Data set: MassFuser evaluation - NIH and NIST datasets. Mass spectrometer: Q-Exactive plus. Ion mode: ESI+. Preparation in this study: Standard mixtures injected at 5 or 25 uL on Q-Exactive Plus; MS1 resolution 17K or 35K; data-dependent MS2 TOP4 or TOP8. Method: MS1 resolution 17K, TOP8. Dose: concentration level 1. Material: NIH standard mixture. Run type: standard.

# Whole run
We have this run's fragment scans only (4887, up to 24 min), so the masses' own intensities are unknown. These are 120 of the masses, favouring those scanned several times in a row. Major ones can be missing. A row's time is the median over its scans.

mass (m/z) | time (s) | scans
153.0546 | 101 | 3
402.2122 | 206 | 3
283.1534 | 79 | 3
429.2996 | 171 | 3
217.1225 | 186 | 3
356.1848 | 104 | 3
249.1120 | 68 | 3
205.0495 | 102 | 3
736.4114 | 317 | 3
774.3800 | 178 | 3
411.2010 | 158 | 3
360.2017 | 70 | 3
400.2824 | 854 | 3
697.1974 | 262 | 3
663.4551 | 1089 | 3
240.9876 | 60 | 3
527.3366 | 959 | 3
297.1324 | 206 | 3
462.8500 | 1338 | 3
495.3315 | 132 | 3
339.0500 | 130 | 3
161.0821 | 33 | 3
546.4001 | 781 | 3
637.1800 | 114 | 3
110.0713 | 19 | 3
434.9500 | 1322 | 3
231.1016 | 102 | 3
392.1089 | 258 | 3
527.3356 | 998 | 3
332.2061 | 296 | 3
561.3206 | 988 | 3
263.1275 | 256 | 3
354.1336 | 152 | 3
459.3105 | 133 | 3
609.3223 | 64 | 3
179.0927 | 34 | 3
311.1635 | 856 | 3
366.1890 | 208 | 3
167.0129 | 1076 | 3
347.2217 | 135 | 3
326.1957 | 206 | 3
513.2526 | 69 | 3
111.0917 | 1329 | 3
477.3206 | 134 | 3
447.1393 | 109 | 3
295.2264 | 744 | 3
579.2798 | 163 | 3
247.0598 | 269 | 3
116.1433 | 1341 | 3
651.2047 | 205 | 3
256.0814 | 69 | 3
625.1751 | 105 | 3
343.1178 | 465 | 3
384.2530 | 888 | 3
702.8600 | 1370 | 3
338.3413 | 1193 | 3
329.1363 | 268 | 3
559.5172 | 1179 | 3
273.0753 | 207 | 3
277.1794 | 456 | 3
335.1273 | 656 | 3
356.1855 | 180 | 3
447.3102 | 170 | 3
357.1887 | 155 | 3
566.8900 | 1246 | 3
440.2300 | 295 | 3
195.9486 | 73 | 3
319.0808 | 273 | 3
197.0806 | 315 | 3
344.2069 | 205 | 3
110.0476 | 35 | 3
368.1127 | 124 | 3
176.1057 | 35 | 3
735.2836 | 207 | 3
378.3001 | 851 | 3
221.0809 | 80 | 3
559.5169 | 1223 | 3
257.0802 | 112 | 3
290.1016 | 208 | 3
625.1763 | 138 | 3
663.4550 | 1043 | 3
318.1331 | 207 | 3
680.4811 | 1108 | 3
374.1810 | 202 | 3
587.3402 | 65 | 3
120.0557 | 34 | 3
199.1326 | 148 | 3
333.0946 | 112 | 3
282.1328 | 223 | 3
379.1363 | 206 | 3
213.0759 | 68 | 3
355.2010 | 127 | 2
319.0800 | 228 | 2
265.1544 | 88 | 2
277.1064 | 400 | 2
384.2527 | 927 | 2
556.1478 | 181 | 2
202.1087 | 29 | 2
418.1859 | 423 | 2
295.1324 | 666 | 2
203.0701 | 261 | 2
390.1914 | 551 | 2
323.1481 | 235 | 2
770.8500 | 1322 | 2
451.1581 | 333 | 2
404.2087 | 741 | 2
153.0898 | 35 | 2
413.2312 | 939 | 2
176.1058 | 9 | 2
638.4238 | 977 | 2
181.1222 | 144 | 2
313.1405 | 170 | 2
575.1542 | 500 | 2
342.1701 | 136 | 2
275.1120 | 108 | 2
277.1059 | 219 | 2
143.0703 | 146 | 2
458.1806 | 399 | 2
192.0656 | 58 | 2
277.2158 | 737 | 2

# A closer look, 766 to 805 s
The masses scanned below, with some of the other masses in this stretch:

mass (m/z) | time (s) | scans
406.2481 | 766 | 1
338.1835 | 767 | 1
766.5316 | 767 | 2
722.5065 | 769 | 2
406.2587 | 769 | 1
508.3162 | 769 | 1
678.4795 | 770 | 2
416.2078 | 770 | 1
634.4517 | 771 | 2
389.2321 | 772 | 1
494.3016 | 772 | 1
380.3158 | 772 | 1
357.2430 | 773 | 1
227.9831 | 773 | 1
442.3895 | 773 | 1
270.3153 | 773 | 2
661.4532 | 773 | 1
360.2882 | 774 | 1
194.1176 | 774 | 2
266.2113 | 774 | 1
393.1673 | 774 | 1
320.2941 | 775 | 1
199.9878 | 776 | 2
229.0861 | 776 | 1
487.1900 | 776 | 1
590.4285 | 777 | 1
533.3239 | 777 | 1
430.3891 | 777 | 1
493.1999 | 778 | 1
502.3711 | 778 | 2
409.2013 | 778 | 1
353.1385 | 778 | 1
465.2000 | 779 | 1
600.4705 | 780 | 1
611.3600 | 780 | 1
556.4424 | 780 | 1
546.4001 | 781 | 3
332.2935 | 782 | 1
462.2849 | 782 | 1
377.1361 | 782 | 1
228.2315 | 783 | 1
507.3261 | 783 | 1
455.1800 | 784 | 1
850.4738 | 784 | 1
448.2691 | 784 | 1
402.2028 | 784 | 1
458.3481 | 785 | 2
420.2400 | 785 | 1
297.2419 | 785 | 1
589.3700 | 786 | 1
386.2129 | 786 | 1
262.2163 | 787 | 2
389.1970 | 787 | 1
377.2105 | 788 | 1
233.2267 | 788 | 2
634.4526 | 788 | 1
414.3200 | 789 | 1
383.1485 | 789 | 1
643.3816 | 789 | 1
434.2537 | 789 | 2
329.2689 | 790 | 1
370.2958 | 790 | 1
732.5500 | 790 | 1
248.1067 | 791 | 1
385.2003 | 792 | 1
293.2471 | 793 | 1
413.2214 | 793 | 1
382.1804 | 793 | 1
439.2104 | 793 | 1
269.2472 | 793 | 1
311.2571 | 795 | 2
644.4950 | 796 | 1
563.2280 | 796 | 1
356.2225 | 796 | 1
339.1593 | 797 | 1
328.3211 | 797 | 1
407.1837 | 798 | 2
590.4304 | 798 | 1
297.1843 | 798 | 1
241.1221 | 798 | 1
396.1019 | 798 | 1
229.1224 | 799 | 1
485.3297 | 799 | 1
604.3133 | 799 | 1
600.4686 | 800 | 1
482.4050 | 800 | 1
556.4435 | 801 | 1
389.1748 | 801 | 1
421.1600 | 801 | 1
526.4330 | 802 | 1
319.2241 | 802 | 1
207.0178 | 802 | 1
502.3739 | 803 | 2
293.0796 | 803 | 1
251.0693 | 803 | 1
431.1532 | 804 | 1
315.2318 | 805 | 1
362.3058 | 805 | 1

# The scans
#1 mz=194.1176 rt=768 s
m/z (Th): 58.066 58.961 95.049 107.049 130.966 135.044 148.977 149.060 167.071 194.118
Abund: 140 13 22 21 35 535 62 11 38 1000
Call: [M]+ of C11H16NO2; best candidate, uncertain: (4-carboxyphenyl)methyl-trimethylazanium, C[N+](C)(C)Cc1ccc(C(=O)O)cc1.
Ranked candidates for C11H16NO2 [M]+:
- (4-carboxyphenyl)methyl-trimethylazanium, C[N+](C)(C)Cc1ccc(C(=O)O)cc1 56%
- (3-carboxyphenyl)methyl-trimethylazanium, C[N+](C)(C)Cc1cccc(C(=O)O)c1 6%
- none of these 38%
Peak formulas, by exact mass:
- 194.118: precursor
- 135.044: C8H7O2+ loss of C3H9N
- 95.049: C6H7O+ loss of C5H9NO
- 58.066: C3H8N+

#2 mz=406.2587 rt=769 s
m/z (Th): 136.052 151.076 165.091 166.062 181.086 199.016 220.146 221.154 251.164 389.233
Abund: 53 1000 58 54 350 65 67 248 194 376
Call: [M+NH4]+ of C23H32O5, probably COc1ccc(CC(C)C(C)Cc2cc(OC)c(OC)c(OC)c2)cc1OC.
Ranked candidates for C23H32O5 [M+NH4]+:
- COc1ccc(CC(C)C(C)Cc2cc(OC)c(OC)c(OC)c2)cc1OC 75%
- none of these 25%
Peak formulas, by exact mass:
- 389.233: C23H33O5+ loss of NH3
- 251.164: C15H23O3+
- 221.154: C14H21O2+
- 181.086: C10H13O3+
- 165.091: C10H13O2+
- 151.076: C9H11O2+

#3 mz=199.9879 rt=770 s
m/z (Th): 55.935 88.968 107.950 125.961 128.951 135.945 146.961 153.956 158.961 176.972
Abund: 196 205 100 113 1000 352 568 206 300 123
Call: Likely inorganic or metal-containing ion.

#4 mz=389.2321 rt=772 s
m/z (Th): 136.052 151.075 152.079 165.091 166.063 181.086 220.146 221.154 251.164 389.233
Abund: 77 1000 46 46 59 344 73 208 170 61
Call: Comes out with scan 2, and together they fit one molecule, C23H32O5, as [M+NH4]+ there and [M+H]+ here. The ion is then C23H33O5+.
Peak formulas, by exact mass:
- 389.233: precursor
- 251.164: C15H23O3+
- 221.154: C14H21O2+
- 181.086: C10H13O3+
- 165.091: C10H13O2+
- 151.075: C9H11O2+

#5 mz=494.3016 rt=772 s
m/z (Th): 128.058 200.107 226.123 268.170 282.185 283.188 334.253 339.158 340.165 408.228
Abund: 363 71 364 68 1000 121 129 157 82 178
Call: Likely formula C29H39N3O4 ([M+H]+, ion C29H40N3O4+).
Ranked candidates for C29H39N3O4 [M+H]+:
- C=CC(C)(C)C(=O)Nc1c(CC=C(C)C)cc(CC=C(C)C)cc1C(=O)CC1NC(=O)C(C)NC1=O 16%
- none of these 84%
Peak formulas, by exact mass:
- 408.228: C24H30N3O3+ loss of C5H10O
- 340.165: C19H22N3O3+
- 334.253: C24H32N+
- 282.185: C19H24NO+
- 268.170: C18H22NO+
- 226.123: C15H16NO+
- 200.107: C13H14NO+

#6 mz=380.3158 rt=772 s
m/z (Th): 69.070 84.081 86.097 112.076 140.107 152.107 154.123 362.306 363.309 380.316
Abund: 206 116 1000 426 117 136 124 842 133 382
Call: A weak lead: FA 18:2;O2 amide of piperidine, C23H41NO3, [M+H]+.
Peak formulas, by exact mass:
- 380.316: precursor
- 362.306: C23H40NO2+ loss of H2O
- 154.123: C9H16NO+
- 152.107: C9H14NO+
- 140.107: C8H14NO+
- 112.076: C6H10NO+
- 86.097: C5H12N+
- 84.081: C5H10N+
- 69.070: C5H9+

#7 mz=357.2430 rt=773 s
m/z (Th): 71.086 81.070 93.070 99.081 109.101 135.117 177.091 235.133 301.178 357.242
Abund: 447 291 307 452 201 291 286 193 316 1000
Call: Best ion formula, uncertain: C23H33O3+.
Peak formulas, by exact mass:
- 357.242: precursor
- 301.178: C19H25O3+ loss of C4H8
- 235.133: C14H19O3+
- 177.091: C11H13O2+
- 135.117: C10H15+
- 109.101: C8H13+
- 99.081: C6H11O+
- 93.070: C7H9+
- 81.070: C6H9+
- 71.086: C5H11+

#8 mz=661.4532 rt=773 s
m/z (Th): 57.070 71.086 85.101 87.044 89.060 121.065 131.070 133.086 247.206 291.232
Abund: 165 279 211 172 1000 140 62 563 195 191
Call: [M+H]+ of C35H64O11; a weak lead is CCCCCCCCCc1ccc(OCCOCCOCCOCCOCCOCCOCCOCCOCCOCCO)cc1 or something close to it.
Ranked candidates for C35H64O11 [M+H]+:
- CCCCCCCCCc1ccc(OCCOCCOCCOCCOCCOCCOCCOCCOCCOCCO)cc1 33%
- CC(C)CC(C)CC(C)c1ccc(OCCOCCOCCOCCOCCOCCOCCOCCOCCOCCO)cc1 8%
- CC(C)C(C)CC(C)(C)c1ccc(OCCOCCOCCOCCOCCOCCOCCOCCOCCOCCO)cc1 6%
- CCCCCCC(C)(C)c1ccc(OCCOCCOCCOCCOCCOCCOCCOCCOCCOCCO)cc1 4%
- CCCCCCCCCc1ccccc1OCCOCCOCCOCCOCCOCCOCCOCCOCCOCCO 3%
- none of these 46%
Peak formulas, by exact mass:
- 291.232: C19H31O2+
- 247.206: C17H27O+
- 133.086: C6H13O3+
- 131.070: C6H11O3+
- 121.065: C8H9O+
- 89.060: C4H9O2+
- 87.044: C4H7O2+
- 85.101: C6H13+
- 71.086: C5H11+
- 57.070: C4H9+

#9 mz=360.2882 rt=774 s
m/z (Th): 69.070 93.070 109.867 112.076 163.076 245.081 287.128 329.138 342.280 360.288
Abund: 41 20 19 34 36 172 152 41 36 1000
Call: Small ions: 112.076 C6H10NO+, 93.070 C7H9+, 69.070 C5H9+. No formula scored well. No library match.

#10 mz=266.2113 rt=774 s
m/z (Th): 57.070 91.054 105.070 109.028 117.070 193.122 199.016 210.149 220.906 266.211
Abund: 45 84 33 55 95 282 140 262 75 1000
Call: Likely formula C16H27NO2 ([M+H]+, ion C16H28NO2+).
Peak formulas, by exact mass:
- 266.211: precursor
- 210.149: C12H20NO2+ loss of C4H8
- 193.122: C12H17O2+ loss of C4H11N
- 117.070: C9H9+
- 109.028: C6H5O2+
- 105.070: C8H9+
- 91.054: C7H7+
- 57.070: C4H9+

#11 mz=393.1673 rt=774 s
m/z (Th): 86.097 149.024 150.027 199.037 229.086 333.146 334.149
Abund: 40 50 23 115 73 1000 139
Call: Likely formula C22H26O5 ([M+Na]+, ion C22H26NaO5+).
Ranked candidates for C22H26O5 [M+Na]+:
- CC(=O)OC(CC=C(C)C)C(C)=CCOc1cc(=O)oc2cccc(C)c12 6%
- CC(=O)OCC(=CCOc1cc(=O)oc2cccc(C)c12)CCC=C(C)C 4%
- none of these 90%
Peak formulas, by exact mass:
- 333.146: C20H22NaO3+ loss of C2H4O2
- 229.086: C14H13O3+
- 199.037: C10H8NaO3+
- 149.024: C8H5O3+

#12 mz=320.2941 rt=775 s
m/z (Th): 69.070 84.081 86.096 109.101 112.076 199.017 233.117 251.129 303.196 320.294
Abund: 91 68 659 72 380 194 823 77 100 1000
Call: Best ion formula, uncertain: C21H38NO+.
Peak formulas, by exact mass:
- 320.294: precursor
- 112.076: C6H10NO+
- 109.101: C8H13+
- 86.096: C5H12N+
- 84.081: C5H10N+
- 69.070: C5H9+

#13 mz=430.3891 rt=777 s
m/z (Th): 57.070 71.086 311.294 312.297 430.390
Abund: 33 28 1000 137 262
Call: Ion formula C25H52NO4+; adduct and structure open.
Ranked candidates for C25H52NO4 [M]+:
- bis(2-hydroxyethyl)-methyl-(2-octadecanoyloxyethyl)azanium, CCCCCCCCCCCCCCCCCC(=O)OCC[N+](C)(CCO)CCO 36%
- none of these 64%
Peak formulas, by exact mass:
- 430.390: precursor
- 311.294: C20H39O2+

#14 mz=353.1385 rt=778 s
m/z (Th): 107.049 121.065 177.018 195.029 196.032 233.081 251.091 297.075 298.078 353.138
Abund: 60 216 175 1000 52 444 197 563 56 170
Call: Ion formula C21H21O5+; adduct and structure open.
Peak formulas, by exact mass:
- 353.138: precursor
- 297.075: C17H13O5+ loss of C4H8
- 251.091: C13H15O5+
- 233.081: C13H13O4+
- 195.029: C9H7O5+
- 177.018: C9H5O4+
- 121.065: C8H9O+
- 107.049: C7H7O+

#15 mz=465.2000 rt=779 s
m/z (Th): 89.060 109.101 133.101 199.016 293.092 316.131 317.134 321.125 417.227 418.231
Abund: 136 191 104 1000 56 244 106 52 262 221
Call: Small ions: 133.101 C10H13+, 109.101 C8H13+, 89.060 C4H9O2+. No formula scored well. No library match.

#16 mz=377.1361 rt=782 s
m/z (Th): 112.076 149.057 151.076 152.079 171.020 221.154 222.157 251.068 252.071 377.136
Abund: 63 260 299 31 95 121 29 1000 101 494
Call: Likely formula C21H22O5 ([M+Na]+, ion C21H22NaO5+).
Peak formulas, by exact mass:
- 377.136: precursor
- 251.068: C14H12NaO3+
- 151.076: C9H11O2+
- 149.057: C7H10NaO2+

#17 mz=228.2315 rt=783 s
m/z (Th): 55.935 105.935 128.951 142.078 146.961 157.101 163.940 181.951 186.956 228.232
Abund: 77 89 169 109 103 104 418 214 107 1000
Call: Likely inorganic or metal-containing ion.

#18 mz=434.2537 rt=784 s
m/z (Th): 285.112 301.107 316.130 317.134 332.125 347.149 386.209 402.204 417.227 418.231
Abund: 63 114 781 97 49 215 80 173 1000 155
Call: Neutral formula C24H32O6 ([M+NH4]+); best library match schisandrin A, SMILES COc1cc2c(c(OC)c1OC)-c1c(cc(OC)c(OC)c1OC)CC(C)C(C)C2.
Peak formulas, by exact mass:
- 417.227: C24H33O6+ loss of NH3
- 402.204: C23H30O6+•
- 347.149: C19H23O6+ loss of C5H13N
- 316.130: C18H20O5+•

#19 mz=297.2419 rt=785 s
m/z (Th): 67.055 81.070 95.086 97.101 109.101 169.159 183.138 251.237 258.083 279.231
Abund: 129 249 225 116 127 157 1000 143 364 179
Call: Ion formula C18H33O3+; adduct and structure open.
Peak formulas, by exact mass:
- 279.231: C18H31O2+ loss of H2O
- 251.237: C17H31O+ loss of CH2O2
- 183.138: C11H19O2+
- 169.159: C11H21O+
- 109.101: C8H13+
- 97.101: C7H13+
- 95.086: C7H11+
- 81.070: C6H9+
- 67.055: C5H7+

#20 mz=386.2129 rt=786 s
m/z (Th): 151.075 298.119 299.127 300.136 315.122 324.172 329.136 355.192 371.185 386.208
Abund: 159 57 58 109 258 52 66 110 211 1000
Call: No formula scored well. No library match.

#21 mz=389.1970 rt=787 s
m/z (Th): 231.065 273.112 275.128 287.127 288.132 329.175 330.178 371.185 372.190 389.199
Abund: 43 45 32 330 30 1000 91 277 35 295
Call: Likely formula C22H28O6 ([M+H]+, ion C22H29O6+).
Ranked candidates for C22H28O6 [M+H]+:
- CCCC(CC(=O)O)c1c2c(c(O)c3c1OC(C)C(C)C3=O)C=CC(C)(C)O2 27%
- CCCC(CC(=O)O)c1c(O)c2c(c3c1OC(C)(C)C=C3)OC(C)C(C)C2=O 17%
- CCCC(CC(=O)O)C1=CC(C)(C)Oc2cc(O)c3c(c21)OC(C)C(C)C3=O 3%
- none of these 53%
Peak formulas, by exact mass:
- 389.199: precursor
- 371.185: C22H27O5+ loss of H2O
- 329.175: C20H25O4+ loss of C2H4O2
- 287.127: C17H19O4+
- 273.112: C16H17O4+
- 231.065: C13H11O4+

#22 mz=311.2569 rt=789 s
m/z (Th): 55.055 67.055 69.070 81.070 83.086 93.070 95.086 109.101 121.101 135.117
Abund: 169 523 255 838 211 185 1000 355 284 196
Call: Ion formula C19H35O3+; adduct and structure open. Likely class: Fatty Acyls.
Peak formulas, by exact mass:
- 135.117: C10H15+
- 121.101: C9H13+
- 109.101: C8H13+
- 95.086: C7H11+
- 93.070: C7H9+
- 83.086: C6H11+
- 81.070: C6H9+
- 69.070: C5H9+
- 67.055: C5H7+
- 55.055: C4H7+

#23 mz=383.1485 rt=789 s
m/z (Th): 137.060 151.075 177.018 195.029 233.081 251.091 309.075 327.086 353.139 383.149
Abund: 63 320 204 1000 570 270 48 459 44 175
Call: Best ion formula, uncertain: C22H23O6+.
Peak formulas, by exact mass:
- 383.149: precursor
- 353.139: C21H21O5+ loss of CH2O
- 327.086: C18H15O6+ loss of C4H8
- 309.075: C18H13O5+ loss of C4H10O
- 251.091: C13H15O5+
- 233.081: C13H13O4+
- 195.029: C9H7O5+
- 177.018: C9H5O4+
- 151.075: C9H11O2+
- 137.060: C8H9O2+

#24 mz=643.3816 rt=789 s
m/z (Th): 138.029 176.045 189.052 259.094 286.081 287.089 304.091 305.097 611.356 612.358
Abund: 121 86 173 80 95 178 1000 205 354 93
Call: Neutral losses: CH4O to 611.356. Ranked ion formulas (unconfirmed): C35H56NaO9+ 0.40. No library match.

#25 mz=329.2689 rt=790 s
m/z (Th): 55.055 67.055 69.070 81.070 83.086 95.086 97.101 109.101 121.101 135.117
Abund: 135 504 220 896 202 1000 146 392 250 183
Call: Likely formula C19H36O4 ([M+H]+, ion C19H37O4+).
Peak formulas, by exact mass:
- 135.117: C10H15+
- 121.101: C9H13+
- 109.101: C8H13+
- 97.101: C7H13+
- 95.086: C7H11+
- 83.086: C6H11+
- 81.070: C6H9+
- 69.070: C5H9+
- 67.055: C5H7+
- 55.055: C4H7+

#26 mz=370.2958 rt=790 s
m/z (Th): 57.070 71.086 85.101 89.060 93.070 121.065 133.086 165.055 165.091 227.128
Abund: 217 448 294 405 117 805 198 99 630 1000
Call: Likely formula C21H36O4 ([M+NH4]+, ion C21H40NO4+).
Ranked candidates for C21H36O4 [M+NH4]+:
- CCCCCCC(C)(C)c1ccc(OCCOCCOCCO)cc1 29%
- none of these 71%
Peak formulas, by exact mass:
- 227.128: C12H19O4+
- 165.091: C10H13O2+
- 165.055: C9H9O3+
- 121.065: C8H9O+
- 93.070: C7H9+
- 85.101: C6H13+
- 71.086: C5H11+
- 57.070: C4H9+

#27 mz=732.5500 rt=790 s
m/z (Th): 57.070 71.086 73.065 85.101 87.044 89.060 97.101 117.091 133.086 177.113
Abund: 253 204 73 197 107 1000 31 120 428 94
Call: Likely formula C36H74O13 ([M+NH4]+, ion C36H78NO13+).
Ranked candidates for C36H74O13 [M+NH4]+:
- CCCCCCCCCCCCOCCOCCOCCOCCOCCOCCOCCOCCOCCOCCOCCOCCO 46%
- none of these 54%
Peak formulas, by exact mass:
- 177.113: C8H17O4+
- 133.086: C6H13O3+
- 117.091: C6H13O2+
- 89.060: C4H9O2+
- 87.044: C4H7O2+
- 85.101: C6H13+
- 73.065: C4H9O+
- 71.086: C5H11+
- 57.070: C4H9+

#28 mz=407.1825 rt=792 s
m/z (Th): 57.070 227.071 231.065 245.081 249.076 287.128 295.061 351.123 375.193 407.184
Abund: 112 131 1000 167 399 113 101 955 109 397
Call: Ion formula C25H27O5+; adduct and structure open.
Peak formulas, by exact mass:
- 407.184: precursor
- 351.123: C21H19O5+ loss of C4H8
- 295.061: C17H11O5+
- 287.128: C17H19O4+
- 249.076: C13H13O5+
- 245.081: C14H13O4+
- 231.065: C13H11O4+
- 227.071: C14H11O3+
- 57.070: C4H9+

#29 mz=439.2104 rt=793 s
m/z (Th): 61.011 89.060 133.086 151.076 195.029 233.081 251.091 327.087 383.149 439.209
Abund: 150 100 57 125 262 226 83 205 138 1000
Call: Likely formula C26H30O6 ([M+H]+, ion C26H31O6+).
Ranked candidates for C26H30O6 [M+H]+:
- COc1ccc(C2CC(=O)c3c(O)c(CC=C(C)C)c(O)c(CC=C(C)C)c3O2)cc1O (in silico) 17%
- COc1cc(C2CC(=O)c3c(O)c(CC=C(C)C)c(O)c(CC=C(C)C)c3O2)ccc1O 4%
- none of these 79%
Peak formulas, by exact mass:
- 439.209: precursor
- 383.149: C22H23O6+ loss of C4H8
- 327.087: C18H15O6+
- 251.091: C13H15O5+
- 233.081: C13H13O4+
- 195.029: C9H7O5+
- 151.076: C9H11O2+

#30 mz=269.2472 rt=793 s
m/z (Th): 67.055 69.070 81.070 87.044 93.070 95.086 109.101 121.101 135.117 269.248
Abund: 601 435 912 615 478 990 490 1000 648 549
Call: Ion formula C17H33O2+; adduct and structure open.
Peak formulas, by exact mass:
- 269.248: precursor
- 135.117: C10H15+
- 121.101: C9H13+
- 109.101: C8H13+
- 95.086: C7H11+
- 93.070: C7H9+
- 87.044: C4H7O2+
- 81.070: C6H9+
- 69.070: C5H9+
- 67.055: C5H7+

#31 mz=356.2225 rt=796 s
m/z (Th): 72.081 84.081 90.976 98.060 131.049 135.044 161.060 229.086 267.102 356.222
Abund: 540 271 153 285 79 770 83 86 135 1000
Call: Ion formula C22H30NO3+; adduct and structure open.
Peak formulas, by exact mass:
- 356.222: precursor
- 229.086: C14H13O3+
- 161.060: C10H9O2+
- 135.044: C8H7O2+
- 131.049: C9H7O+
- 98.060: C5H8NO+
- 84.081: C5H10N+
- 72.081: C4H10N+

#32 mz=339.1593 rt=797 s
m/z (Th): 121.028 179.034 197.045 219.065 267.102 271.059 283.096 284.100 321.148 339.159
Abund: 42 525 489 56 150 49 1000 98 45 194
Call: Ion formula C21H23O4+; adduct and structure open.
Peak formulas, by exact mass:
- 339.159: precursor
- 321.148: C21H21O3+ loss of H2O
- 283.096: C17H15O4+ loss of C4H8
- 267.102: C17H15O3+ loss of C4H8O
- 219.065: C12H11O4+
- 179.034: C9H7O4+
- 121.028: C7H5O2+

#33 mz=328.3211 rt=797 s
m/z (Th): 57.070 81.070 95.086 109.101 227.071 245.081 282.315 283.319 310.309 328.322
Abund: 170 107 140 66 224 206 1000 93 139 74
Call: Likely formula C20H41NO2 ([M+H]+, ion C20H42NO2+).
Ranked candidates for C20H41NO2 [M+H]+:
- 2-aminoicosanoic acid, CCCCCCCCCCCCCCCCCCC(N)C(=O)O 20%
- none of these 80%
Peak formulas, by exact mass:
- 328.322: precursor
- 310.309: C20H40NO+ loss of H2O
- 282.315: C19H40N+ loss of CH2O2
- 109.101: C8H13+
- 95.086: C7H11+
- 81.070: C6H9+
- 57.070: C4H9+

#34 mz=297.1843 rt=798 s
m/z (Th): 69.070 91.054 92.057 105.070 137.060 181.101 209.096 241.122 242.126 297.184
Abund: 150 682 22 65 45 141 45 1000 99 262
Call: C20H24O2, seen as [M+H]+. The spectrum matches 3-methoxy-5-(2-phenylethyl)-2-prenylphenol, COc1cc(CCc2ccccc2)cc(O)c1CC=C(C)C (MSI level 2).
Peak formulas, by exact mass:
- 297.184: precursor
- 241.122: C16H17O2+ loss of C4H8
- 209.096: C15H13O+ loss of C5H12O
- 181.101: C14H13+
- 137.060: C8H9O2+
- 105.070: C8H9+
- 91.054: C7H7+ benzyl/tropylium

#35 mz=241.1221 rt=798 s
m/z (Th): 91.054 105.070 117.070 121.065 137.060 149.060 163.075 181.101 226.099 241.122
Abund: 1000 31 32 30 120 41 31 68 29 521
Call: Ion formula C16H17O2+; adduct and structure open.
Peak formulas, by exact mass:
- 241.122: precursor
- 181.101: C14H13+ loss of C2H4O2
- 149.060: C9H9O2+ loss of C7H8
- 137.060: C8H9O2+
- 91.054: C7H7+

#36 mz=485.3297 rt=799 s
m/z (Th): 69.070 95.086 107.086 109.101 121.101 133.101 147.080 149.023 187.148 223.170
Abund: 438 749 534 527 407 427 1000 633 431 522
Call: Small ions: 133.101 C10H13+, 121.101 C9H13+, 109.101 C8H13+, 107.086 C8H11+, 95.086 C7H11+, 69.070 C5H9+. Ranked ion formulas (unconfirmed): C27H49O5S+ 0.32. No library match.

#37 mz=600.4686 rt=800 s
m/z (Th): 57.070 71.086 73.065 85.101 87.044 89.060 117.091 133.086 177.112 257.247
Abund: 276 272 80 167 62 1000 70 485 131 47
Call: C30H62O10, seen as [M+NH4]+. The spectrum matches Polidocanol, CCCCCCCCCCCCOCCOCCOCCOCCOCCOCCOCCOCCOCCO (MSI level 2). Chain, branch and double-bond positions are not determined.
Peak formulas, by exact mass:
- 257.247: C16H33O2+
- 177.112: C8H17O4+
- 133.086: C6H13O3+
- 117.091: C6H13O2+
- 89.060: C4H9O2+
- 85.101: C6H13+
- 73.065: C4H9O+
- 71.086: C5H11+
- 57.070: C4H9+

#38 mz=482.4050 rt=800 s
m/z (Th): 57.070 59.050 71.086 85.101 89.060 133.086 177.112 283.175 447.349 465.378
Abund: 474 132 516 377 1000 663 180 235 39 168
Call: Likely formula C25H52O7 ([M+NH4]+, ion C25H56NO7+). Likely class: Organooxygen compounds.
Peak formulas, by exact mass:
- 465.378: C25H53O7+ loss of NH3
- 283.175: C12H27O7+
- 85.101: C6H13+
- 71.086: C5H11+
- 59.050: C3H7O+
- 57.070: C4H9+

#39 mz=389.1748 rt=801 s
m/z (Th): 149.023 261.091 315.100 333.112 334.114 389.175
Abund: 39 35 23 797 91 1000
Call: Ion formula C25H25O4+; adduct and structure open. Another ion of the same compound would help confirm this.
Peak formulas, by exact mass:
- 389.175: precursor
- 333.112: C21H17O4+ loss of C4H8
- 261.091: C18H13O2+
- 149.023: C8H5O3+

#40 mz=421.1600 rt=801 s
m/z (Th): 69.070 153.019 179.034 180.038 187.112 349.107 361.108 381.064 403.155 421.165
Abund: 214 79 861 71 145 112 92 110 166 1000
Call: Small ions: 69.070 C5H9+. Ranked ion formulas (unconfirmed): C20H25N2O8+ 0.35. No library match.

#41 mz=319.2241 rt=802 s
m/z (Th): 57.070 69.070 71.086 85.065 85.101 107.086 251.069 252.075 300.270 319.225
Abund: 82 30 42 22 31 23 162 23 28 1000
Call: Small ions: 107.086 C8H11+, 85.101 C6H13+, 85.065 C5H9O+, 71.086 C5H11+, 69.070 C5H9+, 57.070 C4H9+. No formula scored well. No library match.

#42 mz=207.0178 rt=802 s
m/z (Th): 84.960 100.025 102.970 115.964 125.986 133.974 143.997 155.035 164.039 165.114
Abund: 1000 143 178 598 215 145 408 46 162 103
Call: Likely inorganic or metal-containing ion.

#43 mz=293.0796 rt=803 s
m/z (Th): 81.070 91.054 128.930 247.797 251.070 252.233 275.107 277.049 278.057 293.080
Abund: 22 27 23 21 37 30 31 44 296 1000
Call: [M+H]+ of C18H12O4; a weak lead is karanjin, COc1c(-c2ccccc2)oc2c(ccc3occc32)c1=O or something close to it.
Ranked candidates for C18H12O4 [M+H]+:
- karanjin, COc1c(-c2ccccc2)oc2c(ccc3occc32)c1=O 34%
- none of these 66%
Peak formulas, by exact mass:
- 293.080: precursor
- 278.057: C17H10O4+•
- 277.049: C17H9O4+ loss of CH4
- 251.070: C16H11O3+ loss of C2H2O
- 91.054: C7H7+

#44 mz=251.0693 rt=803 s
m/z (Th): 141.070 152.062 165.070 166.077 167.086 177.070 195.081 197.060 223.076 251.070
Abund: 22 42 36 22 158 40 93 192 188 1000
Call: Ion formula C16H11O3+; adduct and structure open.
Peak formulas, by exact mass:
- 251.070: precursor
- 223.076: C15H11O2+ loss of CO
- 197.060: C13H9O2+ loss of C3H2O
- 195.081: C14H11O+ loss of C2O2
- 177.070: C14H9+ loss of C2H2O3
- 167.086: C13H11+ loss of C3O3
- 166.077: C13H10+•
- 165.070: C13H9+ loss of C3H2O3
- 152.062: C12H8+•

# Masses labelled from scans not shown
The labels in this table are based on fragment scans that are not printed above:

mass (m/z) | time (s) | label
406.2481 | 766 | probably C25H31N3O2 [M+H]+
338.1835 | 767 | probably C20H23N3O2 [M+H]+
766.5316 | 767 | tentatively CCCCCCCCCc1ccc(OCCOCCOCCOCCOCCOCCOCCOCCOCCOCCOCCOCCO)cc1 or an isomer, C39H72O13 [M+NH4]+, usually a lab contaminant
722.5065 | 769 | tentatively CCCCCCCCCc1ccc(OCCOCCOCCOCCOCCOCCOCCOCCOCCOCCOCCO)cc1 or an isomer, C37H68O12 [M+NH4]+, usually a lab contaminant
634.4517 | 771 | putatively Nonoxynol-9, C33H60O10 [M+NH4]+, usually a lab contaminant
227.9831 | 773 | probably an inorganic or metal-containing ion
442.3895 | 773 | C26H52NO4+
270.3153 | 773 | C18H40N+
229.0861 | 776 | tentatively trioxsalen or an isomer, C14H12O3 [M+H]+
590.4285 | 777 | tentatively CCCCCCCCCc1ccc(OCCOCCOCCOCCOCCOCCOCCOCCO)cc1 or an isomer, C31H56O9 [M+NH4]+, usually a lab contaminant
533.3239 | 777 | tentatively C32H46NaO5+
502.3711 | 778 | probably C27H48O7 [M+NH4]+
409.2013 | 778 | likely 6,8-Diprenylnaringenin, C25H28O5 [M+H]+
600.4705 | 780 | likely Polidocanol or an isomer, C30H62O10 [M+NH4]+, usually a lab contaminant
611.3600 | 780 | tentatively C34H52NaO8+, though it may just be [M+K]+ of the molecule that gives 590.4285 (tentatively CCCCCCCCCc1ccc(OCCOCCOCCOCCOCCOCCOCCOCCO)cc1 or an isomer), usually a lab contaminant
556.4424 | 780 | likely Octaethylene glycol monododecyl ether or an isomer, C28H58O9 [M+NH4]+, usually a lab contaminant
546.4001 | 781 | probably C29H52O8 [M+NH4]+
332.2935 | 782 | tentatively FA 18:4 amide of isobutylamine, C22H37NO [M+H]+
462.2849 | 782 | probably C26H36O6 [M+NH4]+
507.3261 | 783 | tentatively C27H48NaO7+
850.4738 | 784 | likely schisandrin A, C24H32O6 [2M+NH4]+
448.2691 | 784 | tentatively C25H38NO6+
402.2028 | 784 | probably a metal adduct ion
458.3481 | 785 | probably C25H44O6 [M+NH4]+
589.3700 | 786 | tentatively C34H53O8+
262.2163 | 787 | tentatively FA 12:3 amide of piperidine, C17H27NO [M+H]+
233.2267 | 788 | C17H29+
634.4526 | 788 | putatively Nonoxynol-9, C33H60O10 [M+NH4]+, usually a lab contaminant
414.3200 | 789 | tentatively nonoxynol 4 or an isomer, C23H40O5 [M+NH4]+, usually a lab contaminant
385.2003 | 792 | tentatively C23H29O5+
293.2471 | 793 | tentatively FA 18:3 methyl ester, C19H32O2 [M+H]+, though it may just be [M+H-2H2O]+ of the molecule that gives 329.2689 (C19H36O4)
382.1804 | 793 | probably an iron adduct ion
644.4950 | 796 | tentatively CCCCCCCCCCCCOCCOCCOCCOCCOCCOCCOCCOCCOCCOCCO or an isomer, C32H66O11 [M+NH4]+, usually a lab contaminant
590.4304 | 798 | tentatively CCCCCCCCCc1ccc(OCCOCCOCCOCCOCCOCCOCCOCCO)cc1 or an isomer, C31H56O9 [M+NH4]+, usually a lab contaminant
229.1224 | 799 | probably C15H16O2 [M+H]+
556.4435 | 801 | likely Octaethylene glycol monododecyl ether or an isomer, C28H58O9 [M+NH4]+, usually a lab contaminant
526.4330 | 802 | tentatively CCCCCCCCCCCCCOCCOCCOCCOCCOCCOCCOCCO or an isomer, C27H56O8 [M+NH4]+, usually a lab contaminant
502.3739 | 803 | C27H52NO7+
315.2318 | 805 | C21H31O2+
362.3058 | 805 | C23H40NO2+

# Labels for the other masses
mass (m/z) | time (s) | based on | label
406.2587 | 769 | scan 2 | likely COc1ccc(CC(C)C(C)Cc2cc(OC)c(OC)c(OC)c2)cc1OC, C23H32O5 [M+NH4]+
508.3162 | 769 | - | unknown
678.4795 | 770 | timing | probably [M+NH4]+ of the molecule that gives 661.4532 (C35H64O11), usually a lab contaminant
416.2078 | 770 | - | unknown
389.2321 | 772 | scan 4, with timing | probably [M+H]+ of the molecule that gives 406.2587 (likely COc1ccc(CC(C)C(C)Cc2cc(OC)c(OC)c(OC)c2)cc1OC)
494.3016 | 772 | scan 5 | probably C29H39N3O4 [M+H]+
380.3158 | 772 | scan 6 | tentatively FA 18:2;O2 amide of piperidine, C23H41NO3 [M+H]+
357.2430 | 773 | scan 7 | tentatively C23H33O3+
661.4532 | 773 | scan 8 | tentatively CCCCCCCCCc1ccc(OCCOCCOCCOCCOCCOCCOCCOCCOCCOCCO)cc1 or an isomer, C35H64O11 [M+H]+, usually a lab contaminant
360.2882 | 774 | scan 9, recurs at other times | unknown (perhaps background, or a peak's tail)
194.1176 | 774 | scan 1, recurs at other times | tentatively (4-carboxyphenyl)methyl-trimethylazanium, C11H16NO2 [M]+, usually a lab contaminant (perhaps background, or a peak's tail)
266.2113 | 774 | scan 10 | probably C16H27NO2 [M+H]+
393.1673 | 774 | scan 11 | probably C22H26O5 [M+Na]+
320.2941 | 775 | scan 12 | tentatively C21H38NO+
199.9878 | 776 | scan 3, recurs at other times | probably an inorganic or metal-containing ion (perhaps background, or a peak's tail)
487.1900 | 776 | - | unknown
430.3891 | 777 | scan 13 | C25H52NO4+
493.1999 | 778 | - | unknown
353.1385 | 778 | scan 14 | C21H21O5+
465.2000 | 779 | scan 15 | unknown
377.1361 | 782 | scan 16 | probably C21H22O5 [M+Na]+
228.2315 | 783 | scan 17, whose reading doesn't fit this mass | unknown
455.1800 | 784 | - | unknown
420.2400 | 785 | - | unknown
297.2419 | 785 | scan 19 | C18H33O3+
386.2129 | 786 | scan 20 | unknown
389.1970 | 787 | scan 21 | probably C22H28O6 [M+H]+
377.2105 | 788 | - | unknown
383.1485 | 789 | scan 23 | tentatively C22H23O6+
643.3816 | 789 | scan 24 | unknown
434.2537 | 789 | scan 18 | putatively schisandrin A, C24H32O6 [M+NH4]+
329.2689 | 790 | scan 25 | probably C19H36O4 [M+H]+
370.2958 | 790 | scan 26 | probably C21H36O4 [M+NH4]+
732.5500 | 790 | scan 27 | probably C36H74O13 [M+NH4]+
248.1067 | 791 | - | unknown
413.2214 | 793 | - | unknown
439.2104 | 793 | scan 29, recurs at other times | probably C26H30O6 [M+H]+ (perhaps background, or a peak's tail)
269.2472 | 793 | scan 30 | C17H33O2+
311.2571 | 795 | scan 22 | C19H35O3+
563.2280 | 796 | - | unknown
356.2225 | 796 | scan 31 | C22H30NO3+
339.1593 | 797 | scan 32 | C21H23O4+
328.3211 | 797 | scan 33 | probably C20H41NO2 [M+H]+
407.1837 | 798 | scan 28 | C25H27O5+
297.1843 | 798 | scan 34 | putatively 3-methoxy-5-(2-phenylethyl)-2-prenylphenol, C20H24O2 [M+H]+
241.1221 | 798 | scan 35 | C16H17O2+
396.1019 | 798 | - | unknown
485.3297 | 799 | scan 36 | unknown
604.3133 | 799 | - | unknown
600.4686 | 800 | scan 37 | putatively Polidocanol or an isomer, C30H62O10 [M+NH4]+, usually a lab contaminant
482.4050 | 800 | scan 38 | probably C25H52O7 [M+NH4]+
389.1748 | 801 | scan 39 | probably C25H25O4+
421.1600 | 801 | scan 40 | unknown
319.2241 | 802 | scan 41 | unknown
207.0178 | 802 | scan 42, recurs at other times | probably an inorganic or metal-containing ion (perhaps background, or a peak's tail)
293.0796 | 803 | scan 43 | tentatively karanjin or an isomer, C18H12O4 [M+H]+
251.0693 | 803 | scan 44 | C16H11O3+
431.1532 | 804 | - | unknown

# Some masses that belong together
- At 769 s, 2 masses probably come from one molecule, likely COc1ccc(CC(C)C(C)Cc2cc(OC)c(OC)c(OC)c2)cc1OC (C23H32O5): 406.2587 [M+NH4]+ and 389.2321 [M+H]+.
- At 773 s, 2 masses probably come from one molecule, tentatively CCCCCCCCCc1ccc(OCCOCCOCCOCCOCCOCCOCCOCCOCCOCCO)cc1 or an isomer (C35H64O11), usually a lab contaminant: 661.4532 [M+H]+ and 678.4795 [M+NH4]+.